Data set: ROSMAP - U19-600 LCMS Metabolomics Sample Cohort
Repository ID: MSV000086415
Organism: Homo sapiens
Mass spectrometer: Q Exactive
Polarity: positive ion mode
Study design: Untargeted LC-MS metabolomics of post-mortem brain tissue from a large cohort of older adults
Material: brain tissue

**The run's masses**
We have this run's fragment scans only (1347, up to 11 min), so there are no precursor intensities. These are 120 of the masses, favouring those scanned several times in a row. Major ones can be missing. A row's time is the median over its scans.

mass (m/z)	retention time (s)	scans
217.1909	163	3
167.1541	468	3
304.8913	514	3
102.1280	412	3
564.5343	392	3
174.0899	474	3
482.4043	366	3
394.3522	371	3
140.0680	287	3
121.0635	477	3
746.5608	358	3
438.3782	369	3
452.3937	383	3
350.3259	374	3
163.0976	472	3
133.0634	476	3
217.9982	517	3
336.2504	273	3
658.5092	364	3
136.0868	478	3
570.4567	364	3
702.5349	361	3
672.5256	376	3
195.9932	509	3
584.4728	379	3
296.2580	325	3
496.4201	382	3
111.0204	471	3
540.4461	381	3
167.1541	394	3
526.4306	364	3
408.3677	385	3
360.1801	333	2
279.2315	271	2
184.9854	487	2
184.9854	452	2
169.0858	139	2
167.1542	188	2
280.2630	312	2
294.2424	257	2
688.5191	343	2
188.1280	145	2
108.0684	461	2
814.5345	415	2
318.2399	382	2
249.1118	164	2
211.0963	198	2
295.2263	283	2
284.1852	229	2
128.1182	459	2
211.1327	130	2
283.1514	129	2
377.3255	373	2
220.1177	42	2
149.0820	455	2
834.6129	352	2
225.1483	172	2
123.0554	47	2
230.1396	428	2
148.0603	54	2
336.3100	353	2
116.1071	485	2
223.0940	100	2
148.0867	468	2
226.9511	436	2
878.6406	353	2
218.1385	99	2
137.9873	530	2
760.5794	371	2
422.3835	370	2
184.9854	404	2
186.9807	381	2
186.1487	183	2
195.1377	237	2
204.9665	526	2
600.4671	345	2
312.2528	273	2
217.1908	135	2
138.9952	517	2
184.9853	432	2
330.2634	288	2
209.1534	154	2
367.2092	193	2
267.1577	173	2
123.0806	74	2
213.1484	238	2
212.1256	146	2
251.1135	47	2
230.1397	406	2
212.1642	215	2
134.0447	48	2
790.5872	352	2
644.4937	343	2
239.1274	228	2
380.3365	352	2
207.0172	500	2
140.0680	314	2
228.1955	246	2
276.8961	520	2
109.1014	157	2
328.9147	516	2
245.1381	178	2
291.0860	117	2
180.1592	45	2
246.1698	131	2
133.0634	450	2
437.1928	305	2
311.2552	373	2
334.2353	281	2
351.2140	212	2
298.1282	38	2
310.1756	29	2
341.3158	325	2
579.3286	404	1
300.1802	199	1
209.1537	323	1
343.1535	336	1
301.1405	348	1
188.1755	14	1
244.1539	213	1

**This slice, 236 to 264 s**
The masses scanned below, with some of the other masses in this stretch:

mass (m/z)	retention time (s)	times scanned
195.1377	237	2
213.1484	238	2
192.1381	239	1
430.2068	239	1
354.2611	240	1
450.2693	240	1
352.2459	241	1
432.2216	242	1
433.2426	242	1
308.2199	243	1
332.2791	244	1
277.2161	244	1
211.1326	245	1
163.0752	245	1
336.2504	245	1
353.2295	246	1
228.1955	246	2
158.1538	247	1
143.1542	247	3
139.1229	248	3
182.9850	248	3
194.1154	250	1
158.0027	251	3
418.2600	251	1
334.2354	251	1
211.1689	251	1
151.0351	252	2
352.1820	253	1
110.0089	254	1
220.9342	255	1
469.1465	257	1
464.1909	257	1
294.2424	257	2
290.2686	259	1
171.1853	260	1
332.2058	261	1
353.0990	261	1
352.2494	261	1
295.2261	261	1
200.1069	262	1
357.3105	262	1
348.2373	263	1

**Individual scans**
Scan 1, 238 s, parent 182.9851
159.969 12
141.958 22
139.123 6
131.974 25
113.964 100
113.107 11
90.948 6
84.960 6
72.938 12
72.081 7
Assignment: Likely inorganic or metal-containing ion. Confidence 0.80.

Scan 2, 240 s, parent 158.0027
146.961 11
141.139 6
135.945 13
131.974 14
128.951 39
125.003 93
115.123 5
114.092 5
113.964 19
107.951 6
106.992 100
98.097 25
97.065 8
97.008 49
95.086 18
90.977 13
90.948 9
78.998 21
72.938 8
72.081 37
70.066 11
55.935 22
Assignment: Unknown.

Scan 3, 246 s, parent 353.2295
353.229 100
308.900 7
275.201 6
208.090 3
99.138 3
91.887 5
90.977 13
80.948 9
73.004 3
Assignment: Ion formula C18H34NaO5+; adduct and structure open. This ion alone may not settle the call.

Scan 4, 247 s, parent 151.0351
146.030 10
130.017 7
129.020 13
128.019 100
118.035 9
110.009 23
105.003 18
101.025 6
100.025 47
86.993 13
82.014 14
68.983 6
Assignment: Probably not a sample metabolite as such: magnesium adduct ion, MgC5H7N2O2+. Confidence 0.79.

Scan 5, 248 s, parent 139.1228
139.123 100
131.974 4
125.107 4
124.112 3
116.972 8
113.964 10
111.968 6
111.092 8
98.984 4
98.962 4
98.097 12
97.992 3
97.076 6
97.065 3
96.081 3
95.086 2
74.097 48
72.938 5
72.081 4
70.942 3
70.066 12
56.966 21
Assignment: Ion formula probably C8H15N2+. This spectrum alone may not be enough to confirm it. Confidence 0.73.
Peak assignments:
  139.123 = precursor
  125.107 = C7H13N2+
  111.092 = C6H11N2+
  98.097 = C6H12N+
  97.076 = C5H9N2+
  96.081 = C6H10N+
  95.086 = C7H11+
  74.097 = C4H12N+
  72.081 = C4H10N+
  70.066 = C4H8N+

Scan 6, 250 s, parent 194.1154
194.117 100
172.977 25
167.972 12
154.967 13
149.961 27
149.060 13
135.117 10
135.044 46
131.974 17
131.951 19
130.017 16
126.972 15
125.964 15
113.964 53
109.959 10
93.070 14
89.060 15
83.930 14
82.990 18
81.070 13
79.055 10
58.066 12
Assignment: Likely inorganic or metal-containing ion. A better scan would help confirm this. Confidence 0.78.

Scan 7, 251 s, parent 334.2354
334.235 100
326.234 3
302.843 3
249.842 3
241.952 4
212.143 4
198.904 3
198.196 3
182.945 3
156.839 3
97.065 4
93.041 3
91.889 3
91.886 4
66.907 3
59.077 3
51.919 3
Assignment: Ion formula probably C18H33NNaO3+. A better scan would help confirm this.

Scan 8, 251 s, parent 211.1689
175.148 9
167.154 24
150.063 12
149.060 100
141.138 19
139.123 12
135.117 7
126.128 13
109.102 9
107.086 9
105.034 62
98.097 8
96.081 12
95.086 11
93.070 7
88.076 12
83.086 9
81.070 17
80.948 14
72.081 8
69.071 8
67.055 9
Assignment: C13H23O2+; most likely C13H22O2 as [M+H]+. No structure assigned. Some main peaks are unassigned, so the spectrum may be mixed.

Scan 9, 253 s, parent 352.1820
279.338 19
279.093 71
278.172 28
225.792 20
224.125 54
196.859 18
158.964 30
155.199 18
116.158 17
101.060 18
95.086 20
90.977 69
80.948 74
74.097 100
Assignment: Small ions: 101.060 C5H9O2+, 95.086 C7H11+.

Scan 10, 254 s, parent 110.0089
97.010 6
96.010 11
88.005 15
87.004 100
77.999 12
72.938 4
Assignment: Probably not a sample metabolite as such: magnesium adduct ion, MgC3H4NO2+. Confidence 0.94.

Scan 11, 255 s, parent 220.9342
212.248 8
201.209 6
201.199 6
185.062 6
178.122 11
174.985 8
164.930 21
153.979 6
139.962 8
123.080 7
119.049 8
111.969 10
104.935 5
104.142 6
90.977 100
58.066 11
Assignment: Likely inorganic or metal-containing ion. Confidence 0.80.

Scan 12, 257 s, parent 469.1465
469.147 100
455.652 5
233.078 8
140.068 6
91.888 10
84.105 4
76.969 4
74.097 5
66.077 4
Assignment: Ion formula C23H26NaO9+; adduct and structure open. This ion alone may not settle the call.

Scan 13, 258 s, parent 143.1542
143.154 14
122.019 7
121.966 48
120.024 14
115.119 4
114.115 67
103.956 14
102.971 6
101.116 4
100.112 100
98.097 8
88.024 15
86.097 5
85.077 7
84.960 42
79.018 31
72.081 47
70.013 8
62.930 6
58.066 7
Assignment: C8H19N2+; most likely C8H18N2 as [M+H]+. No structure assigned. Confidence 0.81.
Peak assignments:
  143.154 = precursor
  100.112 = C6H14N+
  98.097 = C6H12N+
  86.097 = C5H12N+
  85.077 = C4H9N2+
  72.081 = C4H10N+
  58.066 = C3H8N+

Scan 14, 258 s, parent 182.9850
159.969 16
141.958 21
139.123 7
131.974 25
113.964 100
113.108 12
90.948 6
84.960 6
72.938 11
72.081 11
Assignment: Likely inorganic or metal-containing ion. Confidence 0.80.

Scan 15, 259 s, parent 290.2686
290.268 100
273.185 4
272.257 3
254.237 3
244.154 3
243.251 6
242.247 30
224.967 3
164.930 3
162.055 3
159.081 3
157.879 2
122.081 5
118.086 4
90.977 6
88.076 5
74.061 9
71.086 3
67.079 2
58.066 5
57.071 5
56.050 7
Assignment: C16H36NO3+; most likely C16H35NO3 as [M+H]+. No structure assigned. Confidence 0.87. Class: Organonitrogen compounds.
Structure candidates for C16H35NO3 [M+H]+, most likely first:
  N,N-bis(2-hydroxyethyl)dodecan-1-amine oxide, CCCCCCCCCCCC[N+]([O-])(CCO)CCO (0.49)
  not listed (0.51)
Peak assignments:
  290.268 = precursor
  242.247 = C15H32NO+
  122.081 = C4H12NO3+
  118.086 = C5H12NO2+
  88.076 = C4H10NO+
  74.061 = C3H8NO+
  71.086 = C5H11+
  58.066 = C3H8N+
  57.071 = C4H9+
  56.050 = C3H6N+

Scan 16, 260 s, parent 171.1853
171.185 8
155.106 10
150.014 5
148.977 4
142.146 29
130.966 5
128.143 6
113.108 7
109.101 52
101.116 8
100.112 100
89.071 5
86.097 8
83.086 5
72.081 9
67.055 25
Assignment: C10H23N2+; most likely C10H22N2 as [M+H]+. No structure assigned. Confidence 0.84.
Peak assignments:
  171.185 = precursor
  128.143 = C8H18N+
  113.108 = C6H13N2+
  100.112 = C6H14N+
  86.097 = C5H12N+
  83.086 = C6H11+
  72.081 = C4H10N+
  67.055 = C5H7+

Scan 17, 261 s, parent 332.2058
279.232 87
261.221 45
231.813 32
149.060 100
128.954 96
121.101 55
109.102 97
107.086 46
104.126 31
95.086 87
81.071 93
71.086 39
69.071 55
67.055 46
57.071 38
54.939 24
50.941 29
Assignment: Small ions: 121.101 C9H13+, 109.102 C8H13+, 107.086 C8H11+, 95.086 C7H11+.

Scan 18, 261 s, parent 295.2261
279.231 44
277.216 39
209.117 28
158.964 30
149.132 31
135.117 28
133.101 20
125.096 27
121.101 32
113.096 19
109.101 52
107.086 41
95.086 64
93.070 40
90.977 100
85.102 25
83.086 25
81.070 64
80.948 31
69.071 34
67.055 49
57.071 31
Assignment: C18H31O3+; most likely C18H30O3 as [M+H]+. No structure assigned. Confidence 0.82.
Peak assignments:
  277.216 = C18H29O2+
  209.117 = C12H17O3+
  149.132 = C11H17+
  135.117 = C10H15+
  133.101 = C10H13+
  125.096 = C8H13O+
  121.101 = C9H13+
  113.096 = C7H13O+
  109.101 = C8H13+
  107.086 = C8H11+
  95.086 = C7H11+
  93.070 = C7H9+
  85.102 = C6H13+
  83.086 = C6H11+
  81.070 = C6H9+
  69.071 = C5H9+
  67.055 = C5H7+
  57.071 = C4H9+

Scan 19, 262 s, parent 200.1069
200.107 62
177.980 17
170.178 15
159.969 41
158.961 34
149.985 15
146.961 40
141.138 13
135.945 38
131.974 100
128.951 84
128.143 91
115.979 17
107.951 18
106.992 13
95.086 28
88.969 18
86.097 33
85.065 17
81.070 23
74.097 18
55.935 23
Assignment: Ion formula probably C13H14NO+. This spectrum alone may not be enough to confirm it. Some main peaks are unassigned, so the spectrum may be mixed.

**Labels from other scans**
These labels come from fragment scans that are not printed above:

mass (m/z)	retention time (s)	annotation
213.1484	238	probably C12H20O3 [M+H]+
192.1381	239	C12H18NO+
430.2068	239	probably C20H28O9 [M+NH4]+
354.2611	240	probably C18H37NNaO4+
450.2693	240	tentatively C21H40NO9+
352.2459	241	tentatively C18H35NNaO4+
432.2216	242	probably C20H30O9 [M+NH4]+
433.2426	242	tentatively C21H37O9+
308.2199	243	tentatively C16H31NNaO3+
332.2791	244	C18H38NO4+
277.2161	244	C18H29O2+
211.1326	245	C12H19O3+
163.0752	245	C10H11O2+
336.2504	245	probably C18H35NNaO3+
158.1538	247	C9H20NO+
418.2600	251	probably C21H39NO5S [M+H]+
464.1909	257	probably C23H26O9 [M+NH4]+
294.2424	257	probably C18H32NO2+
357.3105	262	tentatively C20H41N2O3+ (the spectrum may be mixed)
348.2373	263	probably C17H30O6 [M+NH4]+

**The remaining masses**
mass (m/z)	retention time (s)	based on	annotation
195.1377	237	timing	probably [M+H-H2O]+ of the molecule that gives 213.1484 (C12H20O3)
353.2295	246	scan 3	probably C18H34NaO5+
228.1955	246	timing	probably [M+NH4]+ of the molecule that gives 211.1689 (C13H22O2)
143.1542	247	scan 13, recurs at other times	probably C8H18N2 [M+H]+ (perhaps background, or a peak's tail)
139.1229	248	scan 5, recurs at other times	tentatively C8H15N2+ (perhaps background, or a peak's tail)
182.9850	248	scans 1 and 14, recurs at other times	probably an inorganic or metal-containing ion (perhaps background, or a peak's tail)
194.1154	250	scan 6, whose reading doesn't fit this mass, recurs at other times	unknown (perhaps background, or a peak's tail)
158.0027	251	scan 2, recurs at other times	unknown (perhaps background, or a peak's tail)
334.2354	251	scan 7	tentatively C18H33NNaO3+
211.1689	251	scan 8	probably C13H22O2 [M+H]+ (the spectrum may be mixed)
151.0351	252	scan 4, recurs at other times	probably a magnesium adduct ion (perhaps background, or a peak's tail)
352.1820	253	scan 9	unknown
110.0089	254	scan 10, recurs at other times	probably a magnesium adduct ion (perhaps background, or a peak's tail)
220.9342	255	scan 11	probably an inorganic or metal-containing ion
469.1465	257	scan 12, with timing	probably [M+Na]+ of the molecule that gives 464.1909 (C23H26O9)
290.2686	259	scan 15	probably C16H35NO3 [M+H]+
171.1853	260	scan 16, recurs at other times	probably C10H22N2 [M+H]+ (perhaps background, or a peak's tail)
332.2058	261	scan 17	unknown
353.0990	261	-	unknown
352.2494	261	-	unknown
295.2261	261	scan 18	probably C18H30O3 [M+H]+
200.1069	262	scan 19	tentatively C13H14NO+ (the spectrum may be mixed)

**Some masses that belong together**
- At 238 s, 2 masses probably come from one molecule, C12H20O3: 213.1484 [M+H]+ and 195.1377 [M+H-H2O]+.
- At 251 s, 2 masses probably come from one molecule, C13H22O2: 211.1689 [M+H]+ and 228.1955 [M+NH4]+.
- At 257 s, 2 masses probably come from one molecule, C23H26O9: 464.1909 [M+NH4]+ and 469.1465 [M+Na]+.